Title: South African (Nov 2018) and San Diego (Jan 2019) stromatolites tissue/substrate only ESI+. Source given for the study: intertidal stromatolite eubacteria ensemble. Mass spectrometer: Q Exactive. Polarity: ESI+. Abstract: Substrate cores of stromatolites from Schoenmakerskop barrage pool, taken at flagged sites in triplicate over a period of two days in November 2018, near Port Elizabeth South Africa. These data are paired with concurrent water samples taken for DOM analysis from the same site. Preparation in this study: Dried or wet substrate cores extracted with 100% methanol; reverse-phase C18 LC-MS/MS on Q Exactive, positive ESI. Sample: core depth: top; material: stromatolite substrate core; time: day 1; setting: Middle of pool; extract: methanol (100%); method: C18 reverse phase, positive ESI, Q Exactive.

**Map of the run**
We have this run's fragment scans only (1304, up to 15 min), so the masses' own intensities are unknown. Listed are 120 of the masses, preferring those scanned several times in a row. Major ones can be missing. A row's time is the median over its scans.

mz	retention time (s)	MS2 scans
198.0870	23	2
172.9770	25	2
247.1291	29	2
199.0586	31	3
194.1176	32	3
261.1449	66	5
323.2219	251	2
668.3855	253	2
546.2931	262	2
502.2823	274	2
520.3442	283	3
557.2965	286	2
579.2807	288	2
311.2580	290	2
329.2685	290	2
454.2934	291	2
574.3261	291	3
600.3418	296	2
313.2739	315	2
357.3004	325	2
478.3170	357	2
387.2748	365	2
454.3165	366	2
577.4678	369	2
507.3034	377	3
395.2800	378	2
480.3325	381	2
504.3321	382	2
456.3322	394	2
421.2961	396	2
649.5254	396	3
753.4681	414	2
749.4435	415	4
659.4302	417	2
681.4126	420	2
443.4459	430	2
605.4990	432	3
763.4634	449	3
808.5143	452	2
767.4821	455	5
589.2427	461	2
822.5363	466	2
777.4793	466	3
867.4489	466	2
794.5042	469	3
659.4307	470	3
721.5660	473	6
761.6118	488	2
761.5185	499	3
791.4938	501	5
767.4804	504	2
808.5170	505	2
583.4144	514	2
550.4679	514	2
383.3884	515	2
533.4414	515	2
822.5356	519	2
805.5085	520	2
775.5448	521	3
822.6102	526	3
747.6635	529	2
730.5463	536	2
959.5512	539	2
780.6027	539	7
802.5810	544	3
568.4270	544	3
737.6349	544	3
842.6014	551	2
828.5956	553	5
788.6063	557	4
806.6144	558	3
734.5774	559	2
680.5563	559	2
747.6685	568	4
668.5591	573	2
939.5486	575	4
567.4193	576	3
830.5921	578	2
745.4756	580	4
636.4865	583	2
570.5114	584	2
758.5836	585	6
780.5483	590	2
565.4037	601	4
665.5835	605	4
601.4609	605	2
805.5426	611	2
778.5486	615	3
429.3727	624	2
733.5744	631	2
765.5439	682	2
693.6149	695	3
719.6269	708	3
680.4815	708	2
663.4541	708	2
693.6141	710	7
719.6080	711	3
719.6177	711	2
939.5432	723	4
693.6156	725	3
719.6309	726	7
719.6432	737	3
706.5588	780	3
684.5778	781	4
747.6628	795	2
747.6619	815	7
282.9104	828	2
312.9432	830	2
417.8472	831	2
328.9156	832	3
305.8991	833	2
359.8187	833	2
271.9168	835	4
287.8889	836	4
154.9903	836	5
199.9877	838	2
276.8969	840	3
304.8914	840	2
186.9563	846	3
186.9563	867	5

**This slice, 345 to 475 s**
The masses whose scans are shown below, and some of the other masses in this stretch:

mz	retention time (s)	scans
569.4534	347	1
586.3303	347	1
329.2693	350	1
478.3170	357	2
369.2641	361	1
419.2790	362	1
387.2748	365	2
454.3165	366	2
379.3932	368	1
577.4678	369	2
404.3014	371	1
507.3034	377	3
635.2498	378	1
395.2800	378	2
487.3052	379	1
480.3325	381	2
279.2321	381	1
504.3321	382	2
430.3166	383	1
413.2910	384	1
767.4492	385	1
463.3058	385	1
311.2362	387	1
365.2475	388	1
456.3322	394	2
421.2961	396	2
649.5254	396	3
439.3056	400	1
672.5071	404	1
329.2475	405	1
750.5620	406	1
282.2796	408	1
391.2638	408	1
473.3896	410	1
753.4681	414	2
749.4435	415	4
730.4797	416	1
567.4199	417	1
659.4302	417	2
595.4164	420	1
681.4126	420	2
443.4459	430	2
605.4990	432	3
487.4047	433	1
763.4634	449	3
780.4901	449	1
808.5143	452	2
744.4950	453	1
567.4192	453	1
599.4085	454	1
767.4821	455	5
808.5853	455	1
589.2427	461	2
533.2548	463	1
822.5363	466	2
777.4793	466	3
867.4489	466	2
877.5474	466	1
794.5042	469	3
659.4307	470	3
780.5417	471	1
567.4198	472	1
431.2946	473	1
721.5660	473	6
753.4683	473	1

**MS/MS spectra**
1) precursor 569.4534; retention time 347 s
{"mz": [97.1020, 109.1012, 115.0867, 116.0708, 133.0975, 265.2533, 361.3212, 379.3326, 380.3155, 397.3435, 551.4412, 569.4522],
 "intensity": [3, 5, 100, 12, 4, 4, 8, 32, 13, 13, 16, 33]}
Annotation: Likely formula C32H60N2O6 ([M+H]+, ion C32H61N2O6+). Likely class: Carboxylic acids and derivatives.
Peaks: 569.4522 = C32H61N2O6+ precursor; 551.4412 = C32H59N2O5+ (H2O lost); 397.3435 = C23H45N2O3+; 380.3155 = C23H42NO3+; 379.3326 = C23H43N2O2+; 361.3212 = C23H41N2O+; 265.2533 = C18H33O+; 133.0975 = C5H13N2O2+; 116.0708 = C5H10NO2+; 115.0867 = C5H11N2O+; 109.1012 = C8H13+

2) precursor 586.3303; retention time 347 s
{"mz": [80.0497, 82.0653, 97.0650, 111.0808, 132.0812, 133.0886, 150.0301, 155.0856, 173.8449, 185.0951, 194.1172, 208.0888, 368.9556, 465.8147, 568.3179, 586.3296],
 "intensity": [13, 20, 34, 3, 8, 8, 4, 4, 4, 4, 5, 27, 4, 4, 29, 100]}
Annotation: Best formula C33H40FN7O2 as [M+H]+; not identified further.
Peaks: 586.3296 = C33H41FN7O2+ precursor; 568.3179 = C33H39FN7O+ (H2O lost); 208.0888 = C10H11FN3O+; 194.1172 = C11H16NO2+; 185.0951 = C6H10FN6+; 155.0856 = C12H11+; 150.0301 = C6H4N3O2+; 111.0808 = C7H11O+; 97.0650 = C6H9O+; 82.0653 = C5H8N+

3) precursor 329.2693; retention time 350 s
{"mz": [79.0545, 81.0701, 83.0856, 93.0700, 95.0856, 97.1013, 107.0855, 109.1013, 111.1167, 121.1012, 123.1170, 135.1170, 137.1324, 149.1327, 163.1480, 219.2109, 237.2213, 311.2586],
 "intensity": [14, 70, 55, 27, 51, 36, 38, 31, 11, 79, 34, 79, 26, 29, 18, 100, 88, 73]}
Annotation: Likely formula C19H36O4 ([M+H]+, ion C19H37O4+). Likely class: Glycerolipids.
Peaks: 311.2586 = C19H35O3+ (H2O lost); 237.2213 = C16H29O+ (C3H8O3 lost); 219.2109 = C16H27+; 163.1480 = C12H19+; 149.1327 = C11H17+; 137.1324 = C10H17+; 135.1170 = C10H15+; 123.1170 = C9H15+; 121.1012 = C9H13+; 111.1167 = C8H15+; 109.1013 = C8H13+; 107.0855 = C8H11+; 97.1013 = C7H13+; 95.0856 = C7H11+; 93.0700 = C7H9+; 83.0856 = C6H11+; 81.0701 = C6H9+; 79.0545 = C6H7+

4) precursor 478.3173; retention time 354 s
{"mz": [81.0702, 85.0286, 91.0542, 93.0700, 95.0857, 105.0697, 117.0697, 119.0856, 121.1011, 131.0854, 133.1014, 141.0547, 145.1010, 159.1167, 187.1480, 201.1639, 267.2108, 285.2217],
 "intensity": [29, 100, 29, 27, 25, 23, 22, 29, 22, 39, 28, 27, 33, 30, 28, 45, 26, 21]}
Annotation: Likely formula C27H40O6 ([M+NH4]+, ion C27H44NO6+). Likely class: Glycerolipids.
Peaks: 285.2217 = C20H29O+; 267.2108 = C20H27+; 201.1639 = C15H21+; 187.1480 = C14H19+; 159.1167 = C12H15+; 145.1010 = C11H13+; 141.0547 = C7H9O3+; 133.1014 = C10H13+; 131.0854 = C10H11+; 121.1011 = C9H13+; 119.0856 = C9H11+; 117.0697 = C9H9+; 105.0697 = C8H9+; 95.0857 = C7H11+; 93.0700 = C7H9+; 91.0542 = C7H7+; 85.0286 = C4H5O2+; 81.0702 = C6H9+

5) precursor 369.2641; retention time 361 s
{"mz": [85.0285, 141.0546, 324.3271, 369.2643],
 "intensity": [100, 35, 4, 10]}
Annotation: Composition C21H37O5+; not identified further. Another ion of the same compound would help confirm this.
Peaks: 369.2643 = C21H37O5+ precursor; 141.0546 = C7H9O3+; 85.0285 = C4H5O2+

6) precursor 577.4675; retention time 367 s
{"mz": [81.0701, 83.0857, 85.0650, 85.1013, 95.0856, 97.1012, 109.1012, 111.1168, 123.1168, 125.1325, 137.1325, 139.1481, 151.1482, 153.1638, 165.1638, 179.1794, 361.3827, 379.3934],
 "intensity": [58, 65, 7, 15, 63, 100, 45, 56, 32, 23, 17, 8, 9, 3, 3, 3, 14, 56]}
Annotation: Level 3: C32H64O8 | [M+H]+ | CC(O)CCCCCCCCCCCCCCCCCCCCCC(O)CCOC1OC(CO)C(O)C(O)C1O or isomer Chain, branch and double-bond positions are not determined. Class: Lipids and lipid-like molecules / Fatty Acyls.
Peaks: 379.3934 = C26H51O+; 179.1794 = C13H23+; 165.1638 = C12H21+; 153.1638 = C11H21+; 151.1482 = C11H19+; 139.1481 = C10H19+; 137.1325 = C10H17+; 125.1325 = C9H17+; 123.1168 = C9H15+; 111.1168 = C8H15+; 109.1012 = C8H13+; 97.1012 = C7H13+; 95.0856 = C7H11+

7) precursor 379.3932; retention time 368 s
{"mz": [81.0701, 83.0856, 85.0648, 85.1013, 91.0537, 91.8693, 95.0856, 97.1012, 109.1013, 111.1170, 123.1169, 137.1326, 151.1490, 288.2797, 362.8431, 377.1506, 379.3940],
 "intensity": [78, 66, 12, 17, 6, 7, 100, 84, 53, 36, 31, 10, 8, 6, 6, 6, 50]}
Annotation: Composition C26H51O+; not identified further.
Peaks: 379.3940 = C26H51O+ precursor; 151.1490 = C11H19+; 137.1326 = C10H17+; 123.1169 = C9H15+; 111.1170 = C8H15+; 109.1013 = C8H13+; 97.1012 = C7H13+; 95.0856 = C7H11+; 85.1013 = C6H13+; 85.0648 = C5H9O+; 83.0856 = C6H11+; 81.0701 = C6H9+

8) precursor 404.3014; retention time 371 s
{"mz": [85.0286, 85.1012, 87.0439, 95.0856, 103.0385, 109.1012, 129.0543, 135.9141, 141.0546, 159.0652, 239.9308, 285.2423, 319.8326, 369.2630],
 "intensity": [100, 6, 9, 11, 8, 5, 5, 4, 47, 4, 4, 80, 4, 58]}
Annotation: Tentative composition C21H42NO6+. Another ion of the same compound would help confirm this.
Peaks: 369.2630 = C21H37O5+ (H2O + NH3 lost); 285.2423 = C17H33O3+; 159.0652 = C7H11O4+; 141.0546 = C7H9O3+; 129.0543 = C6H9O3+; 109.1012 = C8H13+; 103.0385 = C4H7O3+; 95.0856 = C7H11+; 87.0439 = C4H7O2+; 85.1012 = C6H13+; 85.0286 = C4H5O2+

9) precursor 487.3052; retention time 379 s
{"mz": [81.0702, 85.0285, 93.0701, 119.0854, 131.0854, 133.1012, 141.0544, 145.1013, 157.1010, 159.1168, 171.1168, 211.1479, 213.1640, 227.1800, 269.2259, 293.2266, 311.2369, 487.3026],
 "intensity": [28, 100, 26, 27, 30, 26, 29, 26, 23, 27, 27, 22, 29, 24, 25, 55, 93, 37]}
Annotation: Composition C29H43O6+; not identified further.
Peaks: 487.3026 = C29H43O6+ precursor; 311.2369 = C22H31O+; 293.2266 = C22H29+; 269.2259 = C20H29+; 227.1800 = C17H23+; 213.1640 = C16H21+; 211.1479 = C16H19+; 171.1168 = C13H15+; 159.1168 = C12H15+; 157.1010 = C12H13+; 145.1013 = C11H13+; 141.0544 = C7H9O3+; 133.1012 = C10H13+; 131.0854 = C10H11+; 119.0854 = C9H11+; 93.0701 = C7H9+; 85.0285 = C4H5O2+; 81.0702 = C6H9+

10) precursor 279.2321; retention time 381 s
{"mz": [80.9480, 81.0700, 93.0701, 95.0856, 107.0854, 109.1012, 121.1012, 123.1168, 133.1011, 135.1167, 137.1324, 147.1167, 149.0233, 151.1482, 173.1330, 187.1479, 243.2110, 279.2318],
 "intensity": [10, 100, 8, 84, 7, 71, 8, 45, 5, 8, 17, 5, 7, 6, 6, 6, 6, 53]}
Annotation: Level 3: C18H30O2 | [M+H]+ | FA 18:3 or isomer. Belongs to fatty acid.
Peaks: 279.2318 = C18H31O2+ precursor; 243.2110 = C18H27+ (2 H2O lost); 151.1482 = C11H19+; 147.1167 = C11H15+; 137.1324 = C10H17+; 135.1167 = C10H15+; 133.1011 = C10H13+; 123.1168 = C9H15+; 121.1012 = C9H13+; 109.1012 = C8H13+; 107.0854 = C8H11+; 95.0856 = C7H11+; 93.0701 = C7H9+; 81.0700 = C6H9+

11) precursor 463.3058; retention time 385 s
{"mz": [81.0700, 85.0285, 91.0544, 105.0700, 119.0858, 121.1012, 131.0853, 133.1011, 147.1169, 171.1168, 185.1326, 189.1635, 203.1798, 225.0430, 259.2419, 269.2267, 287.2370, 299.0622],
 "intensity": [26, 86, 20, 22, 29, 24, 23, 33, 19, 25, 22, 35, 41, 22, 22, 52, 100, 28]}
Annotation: Likely formula C27H42O6 ([M+H]+, ion C27H43O6+). Likely class: Glycerolipids.
Structure candidates for C27H42O6 [M+H]+, most likely first: 0.31 C=C(COCC(O)COC(=O)CCCC=CCC=CCC=CCC=CCCCCC)C(=O)O; 0.69 something else
Peaks: 287.2370 = C20H31O+; 269.2267 = C20H29+; 259.2419 = C19H31+; 203.1798 = C15H23+; 189.1635 = C14H21+; 185.1326 = C14H17+; 171.1168 = C13H15+; 147.1169 = C11H15+; 133.1011 = C10H13+; 131.0853 = C10H11+; 121.1012 = C9H13+; 119.0858 = C9H11+; 105.0700 = C8H9+; 91.0544 = C7H7+; 85.0285 = C4H5O2+; 81.0700 = C6H9+

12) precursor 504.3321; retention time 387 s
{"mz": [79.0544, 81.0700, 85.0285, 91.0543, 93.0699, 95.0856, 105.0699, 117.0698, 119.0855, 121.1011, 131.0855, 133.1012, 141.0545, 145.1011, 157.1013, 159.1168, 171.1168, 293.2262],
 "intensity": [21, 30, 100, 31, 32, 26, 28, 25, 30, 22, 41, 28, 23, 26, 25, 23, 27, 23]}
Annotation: Composition C29H46NO6+; not identified further.
Peaks: 293.2262 = C22H29+; 171.1168 = C13H15+; 159.1168 = C12H15+; 157.1013 = C12H13+; 145.1011 = C11H13+; 141.0545 = C7H9O3+; 133.1012 = C10H13+; 131.0855 = C10H11+; 121.1011 = C9H13+; 119.0855 = C9H11+; 117.0698 = C9H9+; 105.0699 = C8H9+; 95.0856 = C7H11+; 93.0699 = C7H9+; 91.0543 = C7H7+; 85.0285 = C4H5O2+; 81.0700 = C6H9+; 79.0544 = C6H7+

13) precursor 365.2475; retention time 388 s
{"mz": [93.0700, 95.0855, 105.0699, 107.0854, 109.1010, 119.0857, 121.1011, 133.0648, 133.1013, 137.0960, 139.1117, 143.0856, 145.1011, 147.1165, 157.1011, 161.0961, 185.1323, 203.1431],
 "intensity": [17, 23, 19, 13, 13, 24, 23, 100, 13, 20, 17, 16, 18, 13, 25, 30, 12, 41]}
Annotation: Likely formula C25H32O2 ([M+H]+, ion C25H33O2+). Likely class: Prenol lipids.
Structure candidates for C25H32O2 [M+H]+, most likely first: 0.09 CC(C=O)=CC=CC=C(C)C=CC=C(C)C=CC1=C(C)C(=O)CCC1(C)C (in silico); 0.04 CC(C=CC1=C(O)CCCC1(C)C)=CC=CC(C)=Cc1ccc(O)c(C)c1; 0.87 something else
Peaks: 203.1431 = C14H19O+; 185.1323 = C14H17+; 161.0961 = C11H13O+; 157.1011 = C12H13+; 147.1165 = C11H15+; 145.1011 = C11H13+; 143.0856 = C11H11+; 139.1117 = C9H15O+; 137.0960 = C9H13O+; 133.1013 = C10H13+; 133.0648 = C9H9O+; 121.1011 = C9H13+; 119.0857 = C9H11+; 109.1010 = C8H13+; 107.0854 = C8H11+; 105.0699 = C8H9+; 95.0855 = C7H11+; 93.0700 = C7H9+

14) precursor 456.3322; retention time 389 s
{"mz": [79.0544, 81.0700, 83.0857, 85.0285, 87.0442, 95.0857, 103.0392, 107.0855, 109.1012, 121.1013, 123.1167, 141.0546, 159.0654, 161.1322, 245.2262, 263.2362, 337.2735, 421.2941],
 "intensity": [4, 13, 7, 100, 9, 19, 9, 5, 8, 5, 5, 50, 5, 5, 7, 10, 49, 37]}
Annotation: Tentative composition C25H46NO6+.
Peaks: 421.2941 = C25H41O5+ (H2O + NH3 lost); 337.2735 = C21H37O3+; 263.2362 = C18H31O+; 245.2262 = C18H29+; 161.1322 = C12H17+; 159.0654 = C7H11O4+; 141.0546 = C7H9O3+; 123.1167 = C9H15+; 121.1013 = C9H13+; 109.1012 = C8H13+; 107.0855 = C8H11+; 103.0392 = C4H7O3+; 95.0857 = C7H11+; 87.0442 = C4H7O2+; 85.0285 = C4H5O2+; 83.0857 = C6H11+; 81.0700 = C6H9+; 79.0544 = C6H7+

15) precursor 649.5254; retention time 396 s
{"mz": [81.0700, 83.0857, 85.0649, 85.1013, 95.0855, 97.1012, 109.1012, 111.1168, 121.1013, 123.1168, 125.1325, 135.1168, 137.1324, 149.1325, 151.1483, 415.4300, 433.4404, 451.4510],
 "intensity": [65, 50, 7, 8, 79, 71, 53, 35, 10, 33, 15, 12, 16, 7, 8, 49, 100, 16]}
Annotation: Composition C36H73O9+; not identified further. Likely class: Fatty Acyls.
Peaks: 451.4510 = C30H59O2+; 151.1483 = C11H19+; 149.1325 = C11H17+; 137.1324 = C10H17+; 135.1168 = C10H15+; 125.1325 = C9H17+; 123.1168 = C9H15+; 121.1013 = C9H13+; 111.1168 = C8H15+; 109.1012 = C8H13+; 97.1012 = C7H13+; 95.0855 = C7H11+; 85.1013 = C6H13+; 85.0649 = C5H9O+; 83.0857 = C6H11+; 81.0700 = C6H9+

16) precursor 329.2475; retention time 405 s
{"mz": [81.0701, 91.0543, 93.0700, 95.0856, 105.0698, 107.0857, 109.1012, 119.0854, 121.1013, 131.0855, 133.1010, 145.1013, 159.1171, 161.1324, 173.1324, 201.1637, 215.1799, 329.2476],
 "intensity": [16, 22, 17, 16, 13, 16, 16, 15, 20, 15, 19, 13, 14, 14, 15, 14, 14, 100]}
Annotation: Composition C22H33O2+; not identified further. Likely class: Fatty Acyls.
Peaks: 329.2476 = C22H33O2+ precursor; 215.1799 = C16H23+; 201.1637 = C15H21+; 173.1324 = C13H17+; 161.1324 = C12H17+; 159.1171 = C12H15+; 145.1013 = C11H13+; 133.1010 = C10H13+; 131.0855 = C10H11+; 121.1013 = C9H13+; 119.0854 = C9H11+; 109.1012 = C8H13+; 107.0857 = C8H11+; 105.0698 = C8H9+; 95.0856 = C7H11+; 93.0700 = C7H9+; 91.0543 = C7H7+; 81.0701 = C6H9+

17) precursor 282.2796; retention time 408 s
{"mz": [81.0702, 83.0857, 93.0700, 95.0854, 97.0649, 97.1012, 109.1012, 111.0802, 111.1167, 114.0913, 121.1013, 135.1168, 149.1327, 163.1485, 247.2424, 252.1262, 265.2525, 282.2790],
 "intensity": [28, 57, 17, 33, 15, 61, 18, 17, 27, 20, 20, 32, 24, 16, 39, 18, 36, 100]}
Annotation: A weak lead: FA 18:1 amide, C18H35NO, [M+H]+.
Peaks: 282.2790 = C18H36NO+ precursor; 265.2525 = C18H33O+ (NH3 lost); 247.2424 = C18H31+ (H2O + NH3 lost); 149.1327 = C11H17+; 135.1168 = C10H15+; 121.1013 = C9H13+; 114.0913 = C6H12NO+; 111.1167 = C8H15+; 111.0802 = C7H11O+; 109.1012 = C8H13+; 97.1012 = C7H13+; 97.0649 = C6H9O+; 95.0854 = C7H11+; 93.0700 = C7H9+; 83.0857 = C6H11+; 81.0702 = C6H9+

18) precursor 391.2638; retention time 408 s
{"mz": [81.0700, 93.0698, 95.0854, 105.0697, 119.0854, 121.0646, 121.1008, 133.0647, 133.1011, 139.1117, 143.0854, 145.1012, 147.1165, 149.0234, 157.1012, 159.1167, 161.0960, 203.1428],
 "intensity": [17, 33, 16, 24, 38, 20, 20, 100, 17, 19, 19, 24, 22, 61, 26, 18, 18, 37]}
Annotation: Tentative composition C27H35O2+.
Structure candidates for C27H34O2 [M+H]+, most likely first: 0.21 CC(C=CC=O)=CC=CC=C(C)C=CC=C(C)C=CC1=C(C)C(=O)CCC1(C)C (in silico); 0.79 something else
Peaks: 203.1428 = C14H19O+; 161.0960 = C11H13O+; 159.1167 = C12H15+; 157.1012 = C12H13+; 147.1165 = C11H15+; 145.1012 = C11H13+; 143.0854 = C11H11+; 139.1117 = C9H15O+; 133.1011 = C10H13+; 133.0647 = C9H9O+; 121.1008 = C9H13+; 121.0646 = C8H9O+; 119.0854 = C9H11+; 105.0697 = C8H9+; 95.0854 = C7H11+; 93.0698 = C7H9+; 81.0700 = C6H9+

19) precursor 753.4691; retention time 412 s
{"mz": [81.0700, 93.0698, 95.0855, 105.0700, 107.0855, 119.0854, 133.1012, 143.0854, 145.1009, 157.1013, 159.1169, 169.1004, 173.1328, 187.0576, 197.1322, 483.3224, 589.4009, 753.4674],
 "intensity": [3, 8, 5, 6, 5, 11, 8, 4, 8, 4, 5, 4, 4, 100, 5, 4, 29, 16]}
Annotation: Likely formula C46H66O7 ([M+Na]+, ion C46H66NaO7+). Likely class: Prenol lipids.
Structure candidates for C46H66O7 [M+Na]+, most likely first: 0.16 Myxoxanthophyll, CC(C=CC=C(C)C=CC=C(C)C=CC(OC1OC(C)C(O)C(O)C1O)C(C)(C)O)=CC=CC=C(C)C=CC=C(C)C=CC1=C(C)CC(O)CC1(C)C; 0.84 something else
Peaks: 753.4674 = C46H66NaO7+ precursor; 589.4009 = C40H54NaO2+; 197.1322 = C15H17+; 187.0576 = C6H12NaO5+; 173.1328 = C13H17+; 169.1004 = C13H13+; 159.1169 = C12H15+; 157.1013 = C12H13+; 145.1009 = C11H13+; 133.1012 = C10H13+; 119.0854 = C9H11+; 107.0855 = C8H11+; 105.0700 = C8H9+; 95.0855 = C7H11+; 93.0698 = C7H9+

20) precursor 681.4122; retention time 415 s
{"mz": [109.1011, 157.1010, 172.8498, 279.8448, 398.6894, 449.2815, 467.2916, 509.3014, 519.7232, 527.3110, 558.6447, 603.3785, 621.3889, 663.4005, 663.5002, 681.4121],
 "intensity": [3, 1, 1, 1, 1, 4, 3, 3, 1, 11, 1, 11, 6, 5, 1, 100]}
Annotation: Composition C42H58NaO6+; not identified further. Likely class: Prenol lipids.
Peaks: 681.4121 = C42H58NaO6+ precursor; 663.4005 = C42H56NaO5+ (H2O lost); 621.3889 = C40H54NaO4+ (C2H4O2 lost); 603.3785 = C40H52NaO3+ (C2H6O3 lost); 509.3014 = C33H42NaO3+; 467.2916 = C31H40NaO2+; 449.2815 = C31H38NaO+; 157.1010 = C12H13+; 109.1011 = C8H13+

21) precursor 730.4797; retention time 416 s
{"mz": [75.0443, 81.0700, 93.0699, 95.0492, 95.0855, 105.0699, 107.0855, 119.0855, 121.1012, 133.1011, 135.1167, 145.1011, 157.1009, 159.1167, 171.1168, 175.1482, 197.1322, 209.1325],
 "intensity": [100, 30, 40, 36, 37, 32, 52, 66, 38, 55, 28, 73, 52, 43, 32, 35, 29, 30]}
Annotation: Low-mass fragments fit 171.1168 C13H15+, 159.1167 C12H15+, 157.1009 C12H13+, 145.1011 C11H13+, 135.1167 C10H15+, 133.1011 C10H13+, 121.1012 C9H13+, 119.0855 C9H11+, 107.0855 C8H11+, 105.0699 C8H9+, 95.0855 C7H11+, 95.0492 C6H7O+, 93.0699 C7H9+, 81.0700 C6H9+, 75.0443 C3H7O2+. Candidate ion formulas, none certain: C42H69NO7P+, score 0.28.

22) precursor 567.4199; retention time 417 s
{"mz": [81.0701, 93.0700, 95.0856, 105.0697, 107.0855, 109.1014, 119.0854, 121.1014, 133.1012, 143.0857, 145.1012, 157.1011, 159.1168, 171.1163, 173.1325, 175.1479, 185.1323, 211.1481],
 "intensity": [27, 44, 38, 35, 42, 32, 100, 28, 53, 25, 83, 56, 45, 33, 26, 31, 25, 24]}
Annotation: Likely formula C40H54O2 ([M+H]+, ion C40H55O2+). Likely class: Prenol lipids.
Structure candidates for C40H54O2 [M+H]+, most likely first: 0.11 Diatoxanthin, CC(C#CC1=C(C)CC(O)CC1(C)C)=CC=CC(C)=CC=CC=C(C)C=CC=C(C)C=CC1=C(C)CC(O)CC1(C)C; 0.89 something else
Peaks: 211.1481 = C16H19+; 185.1323 = C14H17+; 175.1479 = C13H19+; 173.1325 = C13H17+; 171.1163 = C13H15+; 159.1168 = C12H15+; 157.1011 = C12H13+; 145.1012 = C11H13+; 143.0857 = C11H11+; 133.1012 = C10H13+; 121.1014 = C9H13+; 119.0854 = C9H11+; 109.1014 = C8H13+; 107.0855 = C8H11+; 105.0697 = C8H9+; 95.0856 = C7H11+; 93.0700 = C7H9+; 81.0701 = C6H9+

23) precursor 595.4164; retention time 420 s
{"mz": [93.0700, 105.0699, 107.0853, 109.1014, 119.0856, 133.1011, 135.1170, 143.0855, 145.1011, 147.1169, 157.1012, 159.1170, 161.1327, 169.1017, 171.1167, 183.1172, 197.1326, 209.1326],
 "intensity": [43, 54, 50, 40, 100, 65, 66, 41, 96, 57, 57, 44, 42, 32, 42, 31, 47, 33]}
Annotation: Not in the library, but it fragments like Astaxanthin (CC(C=CC=C(C)C=CC1C(C)C(=O)C(=O)CC1(C)C)=CC=CC=C(C)C=CC=C(C)C=CC1C(C)C(=O)C(=O)CC1(C)C) offset by -1.9793 = +CH2 -O. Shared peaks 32, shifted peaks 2. That gives C41H54O3 ([M+H]+). The link is tentative.
Peaks: 209.1326 = C16H17+; 197.1326 = C15H17+; 183.1172 = C14H15+; 171.1167 = C13H15+; 169.1017 = C13H13+; 161.1327 = C12H17+; 159.1170 = C12H15+; 157.1012 = C12H13+; 147.1169 = C11H15+; 145.1011 = C11H13+; 143.0855 = C11H11+; 135.1170 = C10H15+; 133.1011 = C10H13+; 119.0856 = C9H11+; 109.1014 = C8H13+; 107.0853 = C8H11+; 105.0699 = C8H9+; 93.0700 = C7H9+

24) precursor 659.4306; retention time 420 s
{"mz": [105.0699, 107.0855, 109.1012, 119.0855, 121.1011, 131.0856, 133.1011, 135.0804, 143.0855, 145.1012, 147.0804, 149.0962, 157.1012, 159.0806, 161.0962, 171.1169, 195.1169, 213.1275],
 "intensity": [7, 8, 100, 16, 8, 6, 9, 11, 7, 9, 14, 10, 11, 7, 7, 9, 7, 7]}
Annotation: Level 2: Fucoxanthin | C42H58O6 | [M+H]+ | C(C=CC(C)=CC=CC=C(C)C=CC=C(C)C=C=C1C(C)(C)CC(OC(C)=O)CC1(C)O)=C(C)C(=O)CC12OC1(C)CC(O)CC2(C)C. Class: Lipids and lipid-like molecules / Prenol lipids.
Peaks: 213.1275 = C15H17O+; 195.1169 = C15H15+; 171.1169 = C13H15+; 161.0962 = C11H13O+; 159.0806 = C11H11O+; 157.1012 = C12H13+; 149.0962 = C10H13O+; 147.0804 = C10H11O+; 145.1012 = C11H13+; 143.0855 = C11H11+; 135.0804 = C9H11O+; 133.1011 = C10H13+; 131.0856 = C10H11+; 121.1011 = C9H13+; 119.0855 = C9H11+; 109.1012 = C8H13+; 107.0855 = C8H11+; 105.0699 = C8H9+

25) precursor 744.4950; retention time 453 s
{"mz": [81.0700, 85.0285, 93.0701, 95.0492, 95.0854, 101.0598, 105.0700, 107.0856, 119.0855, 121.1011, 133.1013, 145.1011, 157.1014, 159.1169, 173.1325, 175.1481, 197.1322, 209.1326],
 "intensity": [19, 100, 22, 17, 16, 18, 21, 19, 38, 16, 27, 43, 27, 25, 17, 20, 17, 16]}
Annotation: Low-mass fragments fit 173.1325 C13H17+, 159.1169 C12H15+, 157.1014 C12H13+, 145.1011 C11H13+, 133.1013 C10H13+, 121.1011 C9H13+, 119.0855 C9H11+, 107.0856 C8H11+, 105.0700 C8H9+, 101.0598 C5H9O2+, 95.0854 C7H11+, 95.0492 C6H7O+, 93.0701 C7H9+, 85.0285 C4H5O2+, 81.0700 C6H9+. Candidate ion formulas, none certain: C43H71NO7P+, score 0.23.

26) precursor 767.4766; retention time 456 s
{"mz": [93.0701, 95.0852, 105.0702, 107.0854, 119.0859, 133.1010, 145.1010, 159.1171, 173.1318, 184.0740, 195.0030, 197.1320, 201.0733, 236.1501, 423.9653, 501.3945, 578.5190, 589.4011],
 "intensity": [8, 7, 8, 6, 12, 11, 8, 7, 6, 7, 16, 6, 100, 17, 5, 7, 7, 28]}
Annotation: Low-mass fragments fit 173.1318 C13H17+, 159.1171 C12H15+, 145.1010 C11H13+, 133.1010 C10H13+, 119.0859 C9H11+, 107.0854 C8H11+, 105.0702 C8H9+, 95.0852 C7H11+, 93.0701 C7H9+.

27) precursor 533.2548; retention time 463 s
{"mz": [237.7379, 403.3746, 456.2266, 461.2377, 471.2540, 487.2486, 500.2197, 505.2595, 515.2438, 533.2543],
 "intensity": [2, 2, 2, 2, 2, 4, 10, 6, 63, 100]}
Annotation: Likely formula C33H32N4O3 ([M+H]+, ion C33H33N4O3+). Likely class: Tetrapyrroles and derivatives.
Peaks: 533.2543 = C33H33N4O3+ precursor; 515.2438 = C33H31N4O2+ (H2O lost); 505.2595 = C32H33N4O2+ (CO lost); 500.2197 = C32H28N4O2+•; 487.2486 = C32H31N4O+ (CH2O2 lost)

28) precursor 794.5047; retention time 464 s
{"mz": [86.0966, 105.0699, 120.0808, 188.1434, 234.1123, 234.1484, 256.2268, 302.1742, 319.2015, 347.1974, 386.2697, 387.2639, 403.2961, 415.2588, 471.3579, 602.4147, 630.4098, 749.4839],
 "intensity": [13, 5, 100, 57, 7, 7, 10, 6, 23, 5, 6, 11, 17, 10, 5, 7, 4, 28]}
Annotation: Likely formula C44H64N4O8 ([M+NH4]+, ion C44H68N5O8+).
Peaks: 749.4839 = C43H65N4O7+ (CH3NO lost); 630.4098 = C35H56N3O7+; 471.3579 = C29H47N2O3+; 415.2588 = C24H35N2O4+; 403.2961 = C24H39N2O3+; 387.2639 = C23H35N2O3+; 386.2697 = C24H36NO3+; 347.1974 = C19H27N2O4+; 319.2015 = C18H27N2O3+; 302.1742 = C18H24NO3+; 256.2268 = C15H30NO2+; 234.1484 = C14H20NO2+; 234.1123 = C13H16NO3+; 188.1434 = C13H18N+; 120.0808 = C8H10N+; 105.0699 = C8H9+; 86.0966 = C5H12N+

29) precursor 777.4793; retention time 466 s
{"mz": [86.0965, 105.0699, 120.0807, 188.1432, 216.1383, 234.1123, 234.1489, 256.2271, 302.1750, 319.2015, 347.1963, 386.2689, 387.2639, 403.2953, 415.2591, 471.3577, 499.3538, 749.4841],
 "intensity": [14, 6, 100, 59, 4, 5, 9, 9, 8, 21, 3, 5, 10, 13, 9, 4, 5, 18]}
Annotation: Appears at about the same time as scan 28, and the two masses fit one molecule, C44H64N4O8, as [M+NH4]+ there and [M+H]+ here. The ion is then C44H65N4O8+.
Peaks: 749.4841 = C43H65N4O7+ (CO lost); 499.3538 = C30H47N2O4+; 471.3577 = C29H47N2O3+; 415.2591 = C24H35N2O4+; 403.2953 = C24H39N2O3+; 387.2639 = C23H35N2O3+; 386.2689 = C24H36NO3+; 319.2015 = C18H27N2O3+; 302.1750 = C18H24NO3+; 256.2271 = C15H30NO2+; 234.1489 = C14H20NO2+; 234.1123 = C13H16NO3+; 216.1383 = C14H18NO+; 188.1432 = C13H18N+; 120.0807 = C8H10N+; 105.0699 = C8H9+; 86.0965 = C5H12N+

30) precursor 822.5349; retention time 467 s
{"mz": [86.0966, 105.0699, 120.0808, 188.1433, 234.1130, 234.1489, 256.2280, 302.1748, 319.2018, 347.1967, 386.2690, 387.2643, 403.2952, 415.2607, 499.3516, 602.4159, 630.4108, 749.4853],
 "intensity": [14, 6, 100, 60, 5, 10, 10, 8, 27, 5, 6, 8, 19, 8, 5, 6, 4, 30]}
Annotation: Low-mass fragments fit 120.0808 C8H10N+, 105.0699 C8H9+, 86.0966 C5H12N+. Possible markers: 120.0808 (phenylalanine immonium).

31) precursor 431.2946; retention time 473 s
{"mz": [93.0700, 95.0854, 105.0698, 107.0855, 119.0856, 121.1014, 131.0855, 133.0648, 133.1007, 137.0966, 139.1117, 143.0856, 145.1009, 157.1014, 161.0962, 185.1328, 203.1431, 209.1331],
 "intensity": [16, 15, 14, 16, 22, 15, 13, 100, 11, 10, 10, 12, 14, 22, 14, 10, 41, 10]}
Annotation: Likely formula C30H38O2 ([M+H]+, ion C30H39O2+).
Structure candidates for C30H38O2 [M+H]+, most likely first: 0.14 CC(C=O)=CC=CC(C)=CC=CC=C(C)C=CC=C(C)C=CC1=C(C)C(=O)CCC1(C)C (in silico); 0.86 something else
Peaks: 209.1331 = C16H17+; 203.1431 = C14H19O+; 185.1328 = C14H17+; 161.0962 = C11H13O+; 157.1014 = C12H13+; 145.1009 = C11H13+; 143.0856 = C11H11+; 139.1117 = C9H15O+; 137.0966 = C9H13O+; 133.1007 = C10H13+; 133.0648 = C9H9O+; 131.0855 = C10H11+; 121.1014 = C9H13+; 119.0856 = C9H11+; 107.0855 = C8H11+; 105.0698 = C8H9+; 95.0854 = C7H11+; 93.0700 = C7H9+

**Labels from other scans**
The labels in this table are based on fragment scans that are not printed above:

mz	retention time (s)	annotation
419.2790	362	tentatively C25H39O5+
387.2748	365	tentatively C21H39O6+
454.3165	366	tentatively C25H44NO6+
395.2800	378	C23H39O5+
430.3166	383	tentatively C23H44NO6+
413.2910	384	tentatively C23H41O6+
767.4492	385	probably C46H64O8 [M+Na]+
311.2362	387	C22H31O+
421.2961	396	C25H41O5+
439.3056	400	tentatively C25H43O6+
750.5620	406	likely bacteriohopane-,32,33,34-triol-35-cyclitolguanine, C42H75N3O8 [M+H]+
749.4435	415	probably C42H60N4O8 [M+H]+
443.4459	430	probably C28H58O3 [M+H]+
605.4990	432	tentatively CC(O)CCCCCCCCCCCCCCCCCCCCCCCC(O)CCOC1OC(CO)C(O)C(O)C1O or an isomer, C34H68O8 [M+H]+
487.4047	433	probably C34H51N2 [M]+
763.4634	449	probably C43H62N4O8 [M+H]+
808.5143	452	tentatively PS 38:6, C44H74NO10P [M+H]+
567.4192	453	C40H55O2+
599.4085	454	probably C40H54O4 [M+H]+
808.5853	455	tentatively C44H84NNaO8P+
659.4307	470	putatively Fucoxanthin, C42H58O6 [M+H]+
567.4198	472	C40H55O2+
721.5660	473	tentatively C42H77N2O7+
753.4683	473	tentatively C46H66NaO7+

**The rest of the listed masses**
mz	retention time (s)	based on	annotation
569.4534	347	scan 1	probably C32H60N2O6 [M+H]+
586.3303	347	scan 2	probably C33H40FN7O2 [M+H]+
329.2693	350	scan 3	probably C19H36O4 [M+H]+
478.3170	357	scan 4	probably C27H40O6 [M+NH4]+
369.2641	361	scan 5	probably C21H37O5+
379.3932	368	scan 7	C26H51O+
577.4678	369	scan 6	tentatively CC(O)CCCCCCCCCCCCCCCCCCCCCC(O)CCOC1OC(CO)C(O)C(O)C1O or an isomer, C32H64O8 [M+H]+
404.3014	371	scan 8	tentatively C21H42NO6+
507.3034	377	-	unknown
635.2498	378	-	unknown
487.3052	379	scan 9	C29H43O6+
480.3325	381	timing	probably [M+NH4]+ of the molecule that gives 463.3058 (C27H42O6)
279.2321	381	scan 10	tentatively FA 18:3 or an isomer, C18H30O2 [M+H]+
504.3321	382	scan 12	C29H46NO6+
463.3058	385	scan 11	probably C27H42O6 [M+H]+
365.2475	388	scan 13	probably C25H32O2 [M+H]+
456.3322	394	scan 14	tentatively C25H46NO6+
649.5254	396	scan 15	C36H73O9+
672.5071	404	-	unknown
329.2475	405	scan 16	C22H33O2+
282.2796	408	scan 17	tentatively FA 18:1 amide, C18H35NO [M+H]+, usually a lab contaminant
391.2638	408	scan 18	tentatively C27H35O2+
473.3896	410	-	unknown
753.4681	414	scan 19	probably C46H66O7 [M+Na]+
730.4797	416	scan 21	unknown
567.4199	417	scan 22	probably C40H54O2 [M+H]+
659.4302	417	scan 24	putatively Fucoxanthin, C42H58O6 [M+H]+
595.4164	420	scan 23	probably C41H54O3 [M+H]+
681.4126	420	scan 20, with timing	probably [M+Na]+ of the molecule that gives 659.4302 (putatively Fucoxanthin)
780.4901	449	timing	probably [M+NH4]+ of the molecule that gives 763.4634 (C43H62N4O8)
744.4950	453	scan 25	unknown
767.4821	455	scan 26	unknown
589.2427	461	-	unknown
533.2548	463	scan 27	probably C33H32N4O3 [M+H]+
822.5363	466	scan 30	unknown
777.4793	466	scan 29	probably C44H64N4O8 [M+H]+
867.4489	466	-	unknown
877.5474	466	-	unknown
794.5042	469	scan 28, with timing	probably [M+NH4]+ of the molecule that gives 777.4793 (C44H64N4O8)
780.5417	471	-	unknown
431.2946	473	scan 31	probably C30H38O2 [M+H]+

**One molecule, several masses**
- At 385 s, 2 masses probably come from one molecule, C27H42O6: 463.3058 [M+H]+ and 480.3325 [M+NH4]+.
- At 417 s, 2 masses probably come from one molecule, putatively Fucoxanthin (C42H58O6): 659.4302 [M+H]+ and 681.4126 [M+Na]+.
- At 449 s, 2 masses probably come from one molecule, C43H62N4O8: 763.4634 [M+H]+ and 780.4901 [M+NH4]+.
- At 466 s, 2 masses probably come from one molecule, C44H64N4O8: 777.4793 [M+H]+ and 794.5042 [M+NH4]+.